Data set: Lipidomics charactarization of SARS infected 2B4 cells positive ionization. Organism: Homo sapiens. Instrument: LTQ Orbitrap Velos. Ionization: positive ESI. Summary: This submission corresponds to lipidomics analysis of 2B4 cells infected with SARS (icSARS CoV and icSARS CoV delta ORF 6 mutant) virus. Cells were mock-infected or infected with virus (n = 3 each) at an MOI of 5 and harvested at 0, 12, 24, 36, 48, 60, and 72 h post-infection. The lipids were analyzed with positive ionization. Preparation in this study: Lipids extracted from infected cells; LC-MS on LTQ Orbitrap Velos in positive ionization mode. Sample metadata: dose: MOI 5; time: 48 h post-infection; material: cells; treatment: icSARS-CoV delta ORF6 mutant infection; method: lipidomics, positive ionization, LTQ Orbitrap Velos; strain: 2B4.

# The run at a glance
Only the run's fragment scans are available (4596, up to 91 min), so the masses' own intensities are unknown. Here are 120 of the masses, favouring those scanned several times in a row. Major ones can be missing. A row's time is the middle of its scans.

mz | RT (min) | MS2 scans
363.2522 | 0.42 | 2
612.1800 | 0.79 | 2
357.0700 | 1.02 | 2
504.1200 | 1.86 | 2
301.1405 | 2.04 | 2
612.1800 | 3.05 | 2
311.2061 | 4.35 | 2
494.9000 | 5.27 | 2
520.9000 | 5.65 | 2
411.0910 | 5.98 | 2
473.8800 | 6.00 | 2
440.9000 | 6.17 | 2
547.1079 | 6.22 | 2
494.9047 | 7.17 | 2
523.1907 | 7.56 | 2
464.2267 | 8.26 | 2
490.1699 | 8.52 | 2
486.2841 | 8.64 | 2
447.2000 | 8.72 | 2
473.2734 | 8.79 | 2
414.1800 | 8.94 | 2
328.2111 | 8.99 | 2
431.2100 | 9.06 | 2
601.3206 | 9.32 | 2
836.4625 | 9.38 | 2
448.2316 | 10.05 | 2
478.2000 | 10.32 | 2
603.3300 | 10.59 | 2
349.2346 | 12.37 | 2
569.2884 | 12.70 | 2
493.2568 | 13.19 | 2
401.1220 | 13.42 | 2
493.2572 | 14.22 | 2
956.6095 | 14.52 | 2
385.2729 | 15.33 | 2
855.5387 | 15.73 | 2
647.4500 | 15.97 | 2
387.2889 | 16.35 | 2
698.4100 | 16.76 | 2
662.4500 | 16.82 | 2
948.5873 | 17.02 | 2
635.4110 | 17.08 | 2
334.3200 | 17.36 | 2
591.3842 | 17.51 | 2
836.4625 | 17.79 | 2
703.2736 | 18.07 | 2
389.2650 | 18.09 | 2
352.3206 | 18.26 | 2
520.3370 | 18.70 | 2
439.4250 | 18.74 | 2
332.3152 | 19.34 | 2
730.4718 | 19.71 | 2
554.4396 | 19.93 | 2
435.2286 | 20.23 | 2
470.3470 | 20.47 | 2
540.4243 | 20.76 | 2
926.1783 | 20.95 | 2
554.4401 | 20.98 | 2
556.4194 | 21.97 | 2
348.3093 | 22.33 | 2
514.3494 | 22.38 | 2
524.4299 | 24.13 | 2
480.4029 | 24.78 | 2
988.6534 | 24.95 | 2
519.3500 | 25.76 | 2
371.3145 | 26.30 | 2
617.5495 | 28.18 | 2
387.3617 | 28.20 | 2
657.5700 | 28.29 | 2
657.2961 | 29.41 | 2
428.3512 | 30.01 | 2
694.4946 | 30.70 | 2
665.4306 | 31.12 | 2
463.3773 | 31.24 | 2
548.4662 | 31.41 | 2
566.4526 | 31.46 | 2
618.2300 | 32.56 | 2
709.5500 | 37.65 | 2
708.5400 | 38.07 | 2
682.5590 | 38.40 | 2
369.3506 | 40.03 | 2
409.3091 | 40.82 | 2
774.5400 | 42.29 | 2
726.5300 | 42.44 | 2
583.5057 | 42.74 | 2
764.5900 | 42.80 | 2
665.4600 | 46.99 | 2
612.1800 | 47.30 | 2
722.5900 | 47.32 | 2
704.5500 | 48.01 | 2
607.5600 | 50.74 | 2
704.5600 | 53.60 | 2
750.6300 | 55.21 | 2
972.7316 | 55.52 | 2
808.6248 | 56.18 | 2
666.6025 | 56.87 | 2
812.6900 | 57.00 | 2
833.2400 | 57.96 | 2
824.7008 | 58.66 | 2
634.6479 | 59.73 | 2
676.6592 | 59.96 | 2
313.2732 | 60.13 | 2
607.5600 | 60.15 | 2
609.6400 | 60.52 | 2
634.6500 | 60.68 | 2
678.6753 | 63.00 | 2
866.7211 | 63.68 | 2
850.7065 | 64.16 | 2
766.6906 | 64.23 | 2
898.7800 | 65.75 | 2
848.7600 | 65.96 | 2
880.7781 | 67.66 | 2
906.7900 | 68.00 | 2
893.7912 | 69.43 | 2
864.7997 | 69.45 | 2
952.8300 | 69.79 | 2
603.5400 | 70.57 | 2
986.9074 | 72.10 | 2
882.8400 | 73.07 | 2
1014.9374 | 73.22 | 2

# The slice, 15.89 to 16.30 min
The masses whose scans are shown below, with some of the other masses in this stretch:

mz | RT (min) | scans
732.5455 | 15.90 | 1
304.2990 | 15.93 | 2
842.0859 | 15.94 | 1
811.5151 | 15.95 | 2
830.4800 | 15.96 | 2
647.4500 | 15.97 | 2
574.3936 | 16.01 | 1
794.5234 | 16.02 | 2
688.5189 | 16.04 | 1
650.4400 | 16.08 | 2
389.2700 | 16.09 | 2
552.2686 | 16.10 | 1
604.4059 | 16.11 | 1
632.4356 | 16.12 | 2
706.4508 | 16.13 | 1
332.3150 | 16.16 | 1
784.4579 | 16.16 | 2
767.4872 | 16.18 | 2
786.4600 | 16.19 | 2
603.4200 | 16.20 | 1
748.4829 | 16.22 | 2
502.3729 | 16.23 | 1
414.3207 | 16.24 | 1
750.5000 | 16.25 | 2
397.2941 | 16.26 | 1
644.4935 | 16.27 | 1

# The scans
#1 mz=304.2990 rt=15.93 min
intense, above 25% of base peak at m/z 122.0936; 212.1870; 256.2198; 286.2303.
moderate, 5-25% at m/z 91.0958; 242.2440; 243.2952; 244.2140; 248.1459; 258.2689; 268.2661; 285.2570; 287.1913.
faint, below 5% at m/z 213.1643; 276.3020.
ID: Best ion formula, uncertain: C21H38N+. Much of the strong signal is not assigned to this ion.

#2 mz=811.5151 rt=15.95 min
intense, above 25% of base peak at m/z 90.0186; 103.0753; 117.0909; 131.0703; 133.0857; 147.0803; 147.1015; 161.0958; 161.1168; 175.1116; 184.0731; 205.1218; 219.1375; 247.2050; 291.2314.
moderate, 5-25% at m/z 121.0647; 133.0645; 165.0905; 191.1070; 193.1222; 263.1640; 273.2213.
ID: Small ions: 147.1015 C7H15O3+, 133.0857 C6H13O3+, 131.0703 C6H11O3+, 121.0647 C8H9O+, 117.0909 C6H13O2+, 103.0753 C5H11O2+.

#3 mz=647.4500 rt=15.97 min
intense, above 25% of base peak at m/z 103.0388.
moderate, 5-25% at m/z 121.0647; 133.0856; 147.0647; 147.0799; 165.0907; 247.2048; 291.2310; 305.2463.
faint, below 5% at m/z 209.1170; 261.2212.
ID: Formula candidates: C38H63O8+ 0.87. Top candidate: [M+H]+ of C38H62O8. Under C38H63O8+: fragments: 305.2463 C20H33O2+, 291.2310 C19H31O2+, 247.2048 C17H27O+, 209.1170 C12H17O3+, 165.0907 C10H13O2+, 147.0799 C10H11O+, 147.0647 C6H11O4+, 121.0647 C8H9O+, 103.0388 C4H7O3+.

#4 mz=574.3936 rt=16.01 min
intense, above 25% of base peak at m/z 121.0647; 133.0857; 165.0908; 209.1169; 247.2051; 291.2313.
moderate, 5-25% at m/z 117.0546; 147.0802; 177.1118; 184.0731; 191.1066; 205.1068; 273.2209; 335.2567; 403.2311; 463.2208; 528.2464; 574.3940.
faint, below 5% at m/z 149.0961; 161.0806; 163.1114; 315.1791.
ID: [M+NH4]+ of C30H52O9; best candidate, uncertain: CCCCCCCCCc1ccc(OCCOCCOCCOCCOCCOCCOCCC(=O)O)cc1. Confidence 0.56.
Peak assignments:
- 574.3940 C30H56NO9+ precursor
- 403.2311 C20H35O8+
- 335.2567 C21H35O3+
- 315.1791 C16H27O6+
- 291.2313 C19H31O2+
- 273.2209 C19H29O+
- 247.2051 C17H27O+
- 209.1169 C12H17O3+
- 205.1068 C9H17O5+
- 191.1066 C12H15O2+
- 177.1118 C8H17O4+
- 165.0908 C10H13O2+
- 163.1114 C11H15O+
- 161.0806 C7H13O4+
- 149.0961 C10H13O+
- 147.0802 C10H11O+
- 133.0857 C6H13O3+
- 121.0647 C8H9O+
- 117.0546 C5H9O3+
Structure candidates for C30H52O9 [M+NH4]+, most likely first:
- 0.56 CCCCCCCCCc1ccc(OCCOCCOCCOCCOCCOCCOCCC(=O)O)cc1
- 0.04 CCCCCCCCCc1ccc(OCCOCCOCCOCCOCCOCCOCC(=O)OC)cc1
- 0.40 none of these

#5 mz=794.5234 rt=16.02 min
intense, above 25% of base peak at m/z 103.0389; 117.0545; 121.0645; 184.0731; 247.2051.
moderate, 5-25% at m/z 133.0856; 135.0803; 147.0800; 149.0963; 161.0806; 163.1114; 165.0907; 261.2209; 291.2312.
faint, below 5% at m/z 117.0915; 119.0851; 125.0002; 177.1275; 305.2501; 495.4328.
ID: Small ions: 149.0963 C10H13O+, 135.0803 C9H11O+, 117.0545 C5H9O3+, 103.0389 C4H7O3+.

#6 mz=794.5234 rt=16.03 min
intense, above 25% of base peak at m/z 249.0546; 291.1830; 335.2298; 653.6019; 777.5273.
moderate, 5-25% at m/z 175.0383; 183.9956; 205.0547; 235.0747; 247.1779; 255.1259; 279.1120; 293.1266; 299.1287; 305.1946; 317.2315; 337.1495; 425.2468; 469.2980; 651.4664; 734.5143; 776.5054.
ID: The ion is C40H76NO14+. This scan alone may not settle the call. Confidence 0.94.
Peak assignments:
- 651.4664 C34H67O11+
- 469.2980 C22H45O10+
- 425.2468 C30H33O2+
- 337.1495 C14H25O9+
- 317.2315 C17H33O5+
- 305.1946 C15H29O6+
- 299.1287 C18H19O4+
- 293.1266 C15H19NO5+•
- 291.1830 C17H25NO3+•
- 249.0546 C16H9O3+
- 235.0747 C16H11O2+
- 175.0383 C10H7O3+

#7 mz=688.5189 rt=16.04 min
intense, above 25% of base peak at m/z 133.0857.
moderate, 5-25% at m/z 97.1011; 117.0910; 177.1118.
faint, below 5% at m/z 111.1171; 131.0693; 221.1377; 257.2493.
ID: [M+NH4]+ of C34H70O12; a weak lead is CCCCCCCCCCCCOCCOCCOCCOCCOCCOCCOCCOCCOCCOCCOCCO or something close to it. Confidence 0.68. Likely class: Organooxygen compounds.
Peak assignments:
- 177.1118 C8H17O4+
- 133.0857 C6H13O3+
- 117.0910 C6H13O2+
- 111.1171 C8H15+
- 97.1011 C7H13+

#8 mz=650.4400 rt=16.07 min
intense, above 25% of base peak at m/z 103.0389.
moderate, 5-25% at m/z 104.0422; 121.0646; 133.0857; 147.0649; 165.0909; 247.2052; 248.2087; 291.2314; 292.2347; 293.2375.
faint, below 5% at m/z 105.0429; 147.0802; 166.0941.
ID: Best ion formula, uncertain: C40H60NO6+. This scan alone may not settle the call. Confidence 0.77.
Peak assignments:
- 291.2314 C19H31O2+
- 247.2052 C17H27O+
- 165.0909 C10H13O2+
- 147.0802 C10H11O+
- 147.0649 C6H11O4+
- 121.0646 C8H9O+
- 103.0389 C4H7O3+

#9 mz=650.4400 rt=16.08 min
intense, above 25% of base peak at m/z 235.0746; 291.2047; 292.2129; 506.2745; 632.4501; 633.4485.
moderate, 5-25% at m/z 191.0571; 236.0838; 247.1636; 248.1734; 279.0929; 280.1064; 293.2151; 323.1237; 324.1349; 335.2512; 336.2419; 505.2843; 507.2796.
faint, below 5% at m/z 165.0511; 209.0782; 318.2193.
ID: Best ion formula, uncertain: C40H60NO6+. This scan alone may not settle the call. Much of the strong signal is not assigned to this ion.

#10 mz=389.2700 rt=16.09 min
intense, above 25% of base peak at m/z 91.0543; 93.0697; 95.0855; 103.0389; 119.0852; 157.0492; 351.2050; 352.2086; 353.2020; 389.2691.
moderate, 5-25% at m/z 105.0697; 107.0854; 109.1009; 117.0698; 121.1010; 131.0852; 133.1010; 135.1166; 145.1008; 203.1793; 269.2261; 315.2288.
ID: Small ions: 145.1008 C11H13+, 135.1166 C10H15+, 133.1010 C10H13+, 131.0852 C10H11+, 121.1010 C9H13+, 119.0852 C9H11+, 117.0698 C9H9+, 109.1009 C8H13+, 107.0854 C8H11+, 105.0697 C8H9+, 103.0389 C4H7O3+, 95.0855 C7H11+, 93.0697 C7H9+, 91.0543 C7H7+.

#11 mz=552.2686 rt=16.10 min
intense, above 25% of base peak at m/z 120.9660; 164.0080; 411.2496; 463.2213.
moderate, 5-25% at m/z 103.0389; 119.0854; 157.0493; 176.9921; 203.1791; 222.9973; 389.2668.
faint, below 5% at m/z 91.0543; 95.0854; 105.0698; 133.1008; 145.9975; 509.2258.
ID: C26H44NNaO8P+; most likely C26H44NO8P as [M+Na]+. No structure assigned. Confidence 0.96. Likely class: Glycerophospholipids.
Peak assignments:
- 509.2258 C24H39NaO8P+
- 463.2213 C23H37NaO6P+
- 411.2496 C24H36NaO4+
- 222.9973 C4H9NaO7P+
- 203.1791 C15H23+
- 176.9921 C3H7NaO5P+
- 164.0080 C2H8NNaO4P+
- 157.0493 C7H9O4+
- 145.9975 C2H6NNaO3P+
- 133.1008 C10H13+
- 119.0854 C9H11+
- 103.0389 C4H7O3+
Structure candidates for C26H44NO8P [M+Na]+, most likely first:
- 0.14 CCCCCC=CCC=CCC=CCC=CCCCC(=O)OC(COC=O)COP(=O)(O)OCCN (in silico)
- 0.06 CCCCCC=CCC=CCC=CCC=CCCCC(=O)OCC(COP(=O)(O)OCCN)OC=O (in silico)
- 0.80 none of these

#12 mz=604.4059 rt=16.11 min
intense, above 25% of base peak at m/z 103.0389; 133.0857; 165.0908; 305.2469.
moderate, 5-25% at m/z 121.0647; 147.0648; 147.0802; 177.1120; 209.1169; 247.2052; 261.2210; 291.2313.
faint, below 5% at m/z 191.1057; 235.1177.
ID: C31H58NO10+; most likely C31H54O10 as [M+NH4]+. No structure assigned. Confidence 0.90.
Peak assignments:
- 305.2469 C20H33O2+
- 291.2313 C19H31O2+
- 261.2210 C18H29O+
- 247.2052 C17H27O+
- 209.1169 C12H17O3+
- 177.1120 C8H17O4+
- 165.0908 C10H13O2+
- 147.0802 C10H11O+
- 147.0648 C6H11O4+
- 133.0857 C6H13O3+
- 121.0647 C8H9O+
- 103.0389 C4H7O3+
Structure candidates for C31H54O10 [M+NH4]+, most likely first:
- 0.51 CCCCCCCCCc1ccc(OCCOCCOCCOCCOCCOCCOCCOCC(=O)O)cc1
- 0.06 CCC(C)CCC(CC)c1ccc(OCCOCCOCCOCCOCCOCCOCCOCC(=O)O)cc1
- 0.43 none of these

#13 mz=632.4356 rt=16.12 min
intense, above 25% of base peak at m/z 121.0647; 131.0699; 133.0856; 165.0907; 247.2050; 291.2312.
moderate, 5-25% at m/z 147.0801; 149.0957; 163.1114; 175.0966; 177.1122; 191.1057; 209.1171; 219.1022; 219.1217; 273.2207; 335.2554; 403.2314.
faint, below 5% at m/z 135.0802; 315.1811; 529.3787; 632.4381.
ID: C33H62NO10+; most likely C33H58O10 as [M+NH4]+. No structure assigned. Confidence 0.86.
Peak assignments:
- 632.4381 C33H62NO10+ precursor
- 403.2314 C20H35O8+
- 315.1811 C16H27O6+
- 291.2312 C19H31O2+
- 273.2207 C19H29O+
- 247.2050 C17H27O+
- 219.1217 C10H19O5+
- 219.1022 C13H15O3+
- 209.1171 C12H17O3+
- 191.1057 C12H15O2+
- 177.1122 C8H17O4+
- 175.0966 C8H15O4+
- 165.0907 C10H13O2+
- 163.1114 C11H15O+
- 149.0957 C10H13O+
- 147.0801 C10H11O+
- 135.0802 C9H11O+
- 133.0856 C6H13O3+
- 131.0699 C6H11O3+
- 121.0647 C8H9O+
Structure candidates for C33H58O10 [M+NH4]+, most likely first:
- 0.48 CCCCCCCCCc1ccc(OCCOCCOCCOCCOCCOCCOCCOCCC(=O)OC)cc1
- 0.07 CCCCCCCCCc1ccc(OCCOCCOCCOCCOCCOCCOCCOCCOCC=O)cc1
- 0.04 CCCCCCCCCc1ccc(OCCOCCOCCOCCOCCOCCOCCOCCOC(C)=O)cc1
- 0.41 none of these

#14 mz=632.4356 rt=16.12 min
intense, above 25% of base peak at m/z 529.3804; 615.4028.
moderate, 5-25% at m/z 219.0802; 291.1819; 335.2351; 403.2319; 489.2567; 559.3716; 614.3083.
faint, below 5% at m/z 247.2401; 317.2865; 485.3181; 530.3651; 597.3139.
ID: Best ion formula, uncertain: C33H62NO10+. This scan alone may not settle the call.

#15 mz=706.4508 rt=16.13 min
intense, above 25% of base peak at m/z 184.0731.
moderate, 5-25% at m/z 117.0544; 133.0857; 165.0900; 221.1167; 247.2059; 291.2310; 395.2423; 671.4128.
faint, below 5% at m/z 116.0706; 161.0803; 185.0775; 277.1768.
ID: Formula candidates: C39H64NO10+ 0.67. Under C39H64NO10+: peaks explained: 671.4128 C39H59O9+, 395.2423 C22H35O6+, 291.2310 C19H31O2+, 247.2059 C17H27O+, 221.1167 C13H17O3+, 165.0900 C10H13O2+, 117.0544 C5H9O3+. Mass differences fit H2O + NH3 to 671.4128.

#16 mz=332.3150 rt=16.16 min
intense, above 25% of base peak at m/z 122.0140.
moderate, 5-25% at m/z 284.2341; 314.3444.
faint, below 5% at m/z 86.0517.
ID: The ion is C19H42NO3+. This scan alone may not settle the call.

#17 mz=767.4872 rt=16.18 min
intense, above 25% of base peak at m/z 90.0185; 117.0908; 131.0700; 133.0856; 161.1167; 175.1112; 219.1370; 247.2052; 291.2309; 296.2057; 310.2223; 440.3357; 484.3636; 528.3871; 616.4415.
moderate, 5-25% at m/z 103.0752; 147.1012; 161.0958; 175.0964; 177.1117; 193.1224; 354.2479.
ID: Small ions: 131.0700 C6H11O3+, 117.0908 C6H13O2+, 103.0752 C5H11O2+.

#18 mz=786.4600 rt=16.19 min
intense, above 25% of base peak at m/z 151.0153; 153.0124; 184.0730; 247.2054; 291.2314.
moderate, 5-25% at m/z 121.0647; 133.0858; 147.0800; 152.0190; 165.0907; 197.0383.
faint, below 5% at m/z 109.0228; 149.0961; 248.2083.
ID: Small ions: 133.0858 C6H13O3+, 121.0647 C8H9O+.

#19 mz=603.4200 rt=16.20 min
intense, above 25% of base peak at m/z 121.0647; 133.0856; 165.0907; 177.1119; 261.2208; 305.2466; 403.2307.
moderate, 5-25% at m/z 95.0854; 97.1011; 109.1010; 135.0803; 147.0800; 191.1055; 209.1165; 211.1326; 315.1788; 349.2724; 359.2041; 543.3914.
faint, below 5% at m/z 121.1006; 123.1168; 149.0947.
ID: Formula candidates: C31H59N2O9+ 0.42. Small ions: 135.0803 C9H11O+, 121.0647 C8H9O+, 109.1010 C8H13+, 97.1011 C7H13+, 95.0854 C7H11+.

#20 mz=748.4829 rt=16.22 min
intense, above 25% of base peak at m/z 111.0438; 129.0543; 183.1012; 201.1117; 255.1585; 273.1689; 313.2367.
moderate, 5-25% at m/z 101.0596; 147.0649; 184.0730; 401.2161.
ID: C38H70NO13+; most likely C38H66O13 as [M+NH4]+. No structure assigned. Confidence 0.84.
Peak assignments:
- 401.2161 C20H33O8+
- 313.2367 C18H33O4+
- 273.1689 C14H25O5+
- 255.1585 C14H23O4+
- 201.1117 C10H17O4+
- 183.1012 C10H15O3+
- 147.0649 C6H11O4+
- 129.0543 C6H9O3+
- 111.0438 C6H7O2+
- 101.0596 C5H9O2+

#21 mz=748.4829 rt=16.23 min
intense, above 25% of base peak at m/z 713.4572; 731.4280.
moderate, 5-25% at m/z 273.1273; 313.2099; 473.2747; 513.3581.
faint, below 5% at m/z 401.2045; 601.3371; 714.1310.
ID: Best ion formula, uncertain: C38H70NO13+. This scan alone may not settle the call. Much of the strong signal is not assigned to this ion.

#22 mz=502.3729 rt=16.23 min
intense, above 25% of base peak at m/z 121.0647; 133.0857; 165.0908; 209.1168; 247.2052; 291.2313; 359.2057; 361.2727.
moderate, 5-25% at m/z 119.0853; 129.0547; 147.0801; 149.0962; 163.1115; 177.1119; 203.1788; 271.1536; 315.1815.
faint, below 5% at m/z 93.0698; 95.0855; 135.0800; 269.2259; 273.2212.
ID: [M+NH4]+ of C27H48O7; a weak lead is CCCCCCCCCc1ccc(OCCOCCOCCOCCOCCOCCO)cc1 or something close to it. Confidence 0.51.
Peak assignments:
- 359.2057 C18H31O7+
- 271.1536 C14H23O5+
- 269.2259 C20H29+
- 247.2052 C17H27O+
- 209.1168 C12H17O3+
- 203.1788 C15H23+
- 165.0908 C10H13O2+
- 163.1115 C11H15O+
- 149.0962 C10H13O+
- 147.0801 C10H11O+
- 135.0800 C9H11O+
- 129.0547 C6H9O3+
- 121.0647 C8H9O+
- 119.0853 C9H11+
- 95.0855 C7H11+
Structure candidates for C27H48O7 [M+NH4]+, most likely first:
- 0.37 CCCCCCCCCc1ccc(OCCOCCOCCOCCOCCOCCO)cc1
- 0.29 CCCCCCC(C)(C)c1ccc(OCCOCCOCCOCCOCCOCCO)cc1
- 0.04 CCC(C)CCC(CC)c1ccc(OCCOCCOCCOCCOCCOCCO)cc1
- 0.30 none of these

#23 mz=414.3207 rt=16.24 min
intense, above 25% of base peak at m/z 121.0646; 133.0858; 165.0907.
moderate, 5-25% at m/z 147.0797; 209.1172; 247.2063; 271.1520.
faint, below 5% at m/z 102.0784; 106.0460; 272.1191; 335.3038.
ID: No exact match. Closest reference: MG 18:3 ([M+NH4]+ 370.2952), shifted by +44.0262 (+C2H4O). (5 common, 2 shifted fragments) Likely C23H40O5, observed as [M+NH4]+. The scaffold is a hypothesis.
Peak assignments:
- 209.1172 C12H17O3+
- 165.0907 C10H13O2+
- 147.0797 C10H11O+
- 121.0646 C8H9O+

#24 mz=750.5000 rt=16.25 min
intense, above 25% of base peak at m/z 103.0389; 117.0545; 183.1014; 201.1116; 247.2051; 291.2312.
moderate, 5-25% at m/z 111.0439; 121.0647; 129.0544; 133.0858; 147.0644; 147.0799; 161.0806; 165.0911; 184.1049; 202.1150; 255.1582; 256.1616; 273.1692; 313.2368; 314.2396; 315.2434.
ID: [M+NH4]+ of C38H68O13; best candidate, uncertain: CCCCCCCCCc1ccc(OCCOCCOCCOCCOCCOCCOCCOCCOCCOCCOCC(=O)OC)cc1. This scan alone may not settle the call. Confidence 0.64.
Peak assignments:
- 313.2368 C18H33O4+
- 291.2312 C19H31O2+
- 273.1692 C14H25O5+
- 255.1582 C14H23O4+
- 247.2051 C17H27O+
- 201.1116 C10H17O4+
- 183.1014 C10H15O3+
- 165.0911 C10H13O2+
- 161.0806 C7H13O4+
- 147.0799 C10H11O+
- 147.0644 C6H11O4+
- 133.0858 C6H13O3+
- 129.0544 C6H9O3+
- 121.0647 C8H9O+
- 117.0545 C5H9O3+
- 111.0439 C6H7O2+
- 103.0389 C4H7O3+
Structure candidates for C38H68O13 [M+NH4]+, most likely first:
- 0.64 CCCCCCCCCc1ccc(OCCOCCOCCOCCOCCOCCOCCOCCOCCOCCOCC(=O)OC)cc1
- 0.04 CCCCCCCCCc1ccc(OCCOCCOCCOCCOCCOCCOCCOCCOCCOCCOCCC(=O)O)cc1
- 0.32 none of these

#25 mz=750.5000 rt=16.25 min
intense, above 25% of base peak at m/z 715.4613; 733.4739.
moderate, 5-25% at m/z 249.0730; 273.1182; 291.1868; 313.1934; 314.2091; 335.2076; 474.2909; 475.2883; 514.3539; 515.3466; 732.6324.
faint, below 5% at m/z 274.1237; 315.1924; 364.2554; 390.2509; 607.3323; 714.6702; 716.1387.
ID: Best ion formula, uncertain: C39H68N5O9+. Confidence 0.53.
Peak assignments:
- 733.4739 C39H65N4O9+
- 715.4613 C39H63N4O8+
- 515.3466 C30H47N2O5+
- 514.3539 C31H48NO5+
- 475.2883 C24H43O9+
- 474.2909 C21H40N5O7+
- 364.2554 C15H34N5O5+
- 315.1924 C15H27N2O5+
- 313.1934 C24H25+

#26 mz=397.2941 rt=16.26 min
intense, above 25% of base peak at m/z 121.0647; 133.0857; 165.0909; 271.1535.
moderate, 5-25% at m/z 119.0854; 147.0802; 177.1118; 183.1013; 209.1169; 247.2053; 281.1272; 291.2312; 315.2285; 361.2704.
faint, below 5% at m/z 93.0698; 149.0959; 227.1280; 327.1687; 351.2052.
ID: Elutes with scan 23, and the two masses fit one molecule, C23H40O5, as [M+NH4]+ there and [M+H]+ here. That would make the ion C23H41O5+.
Peak assignments:
- 291.2312 C19H31O2+
- 271.1535 C14H23O5+
- 247.2053 C17H27O+
- 209.1169 C12H17O3+
- 183.1013 C10H15O3+
- 165.0909 C10H13O2+
- 149.0959 C10H13O+
- 147.0802 C10H11O+
- 121.0647 C8H9O+
- 119.0854 C9H11+
- 93.0698 C7H9+
Structure candidates for C23H40O5 [M+H]+, most likely first:
- 0.48 nonoxynol 4, CCCCCCCCCc1ccc(OCCOCCOCCOCCO)cc1
- 0.08 CCCCCCC(C)(C)c1ccc(OCCOCCOCCOCCO)cc1
- 0.44 none of these

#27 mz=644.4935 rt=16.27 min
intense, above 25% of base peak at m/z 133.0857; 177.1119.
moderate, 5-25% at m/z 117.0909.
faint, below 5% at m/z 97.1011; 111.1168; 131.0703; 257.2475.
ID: [M+NH4]+ of C32H66O11; a weak lead is CCCCCCCCCCCCOCCOCCOCCOCCOCCOCCOCCOCCOCCOCCO or something close to it. Confidence 0.70. Likely class: Organooxygen compounds.
Peak assignments:
- 177.1119 C8H17O4+
- 133.0857 C6H13O3+
- 117.0909 C6H13O2+
- 97.1011 C7H13+

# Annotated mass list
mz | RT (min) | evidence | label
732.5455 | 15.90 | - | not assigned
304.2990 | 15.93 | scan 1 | tentatively C21H38N+ (the spectrum may be mixed)
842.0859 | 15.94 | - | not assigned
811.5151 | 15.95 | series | likely an ethoxylated polymer, in a series with steps of C2H4O
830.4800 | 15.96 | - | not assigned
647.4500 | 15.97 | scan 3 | not assigned
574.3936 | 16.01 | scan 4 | tentatively CCCCCCCCCc1ccc(OCCOCCOCCOCCOCCOCCOCCC(=O)O)cc1, C30H52O9 [M+NH4]+, usually a lab contaminant
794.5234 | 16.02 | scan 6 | probably C40H76NO14+
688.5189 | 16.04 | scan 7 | tentatively CCCCCCCCCCCCOCCOCCOCCOCCOCCOCCOCCOCCOCCOCCOCCO or an isomer, C34H70O12 [M+NH4]+, usually a lab contaminant
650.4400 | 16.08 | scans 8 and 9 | tentatively C40H60NO6+
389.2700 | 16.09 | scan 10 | not assigned
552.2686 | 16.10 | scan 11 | probably C26H44NO8P [M+Na]+
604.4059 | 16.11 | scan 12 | probably C31H54O10 [M+NH4]+
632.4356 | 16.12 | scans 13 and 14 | probably C33H58O10 [M+NH4]+
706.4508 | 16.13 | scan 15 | not assigned
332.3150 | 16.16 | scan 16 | probably C19H42NO3+
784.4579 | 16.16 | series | likely an ethoxylated polymer, in a series with steps of C2H4O
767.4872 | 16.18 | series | likely an ethoxylated polymer, in a series with steps of C2H4O
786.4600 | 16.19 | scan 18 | not assigned
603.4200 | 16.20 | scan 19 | not assigned
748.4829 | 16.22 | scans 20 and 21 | probably C38H66O13 [M+NH4]+
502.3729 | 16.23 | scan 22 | tentatively CCCCCCCCCc1ccc(OCCOCCOCCOCCOCCOCCO)cc1 or an isomer, C27H48O7 [M+NH4]+, usually a lab contaminant
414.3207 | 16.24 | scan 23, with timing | probably [M+NH4]+ of the molecule that gives 397.2941 (C23H40O5)
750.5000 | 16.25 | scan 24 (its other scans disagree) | tentatively CCCCCCCCCc1ccc(OCCOCCOCCOCCOCCOCCOCCOCCOCCOCCOCC(=O)OC)cc1, C38H68O13 [M+NH4]+, usually a lab contaminant
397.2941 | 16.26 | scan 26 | probably C23H40O5 [M+H]+
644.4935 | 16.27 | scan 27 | tentatively CCCCCCCCCCCCOCCOCCOCCOCCOCCOCCOCCOCCOCCOCCO or an isomer, C32H66O11 [M+NH4]+, usually a lab contaminant

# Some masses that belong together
- At 16.26 min, 2 masses probably come from one molecule, C23H40O5: 397.2941 [M+H]+ and 414.3207 [M+NH4]+.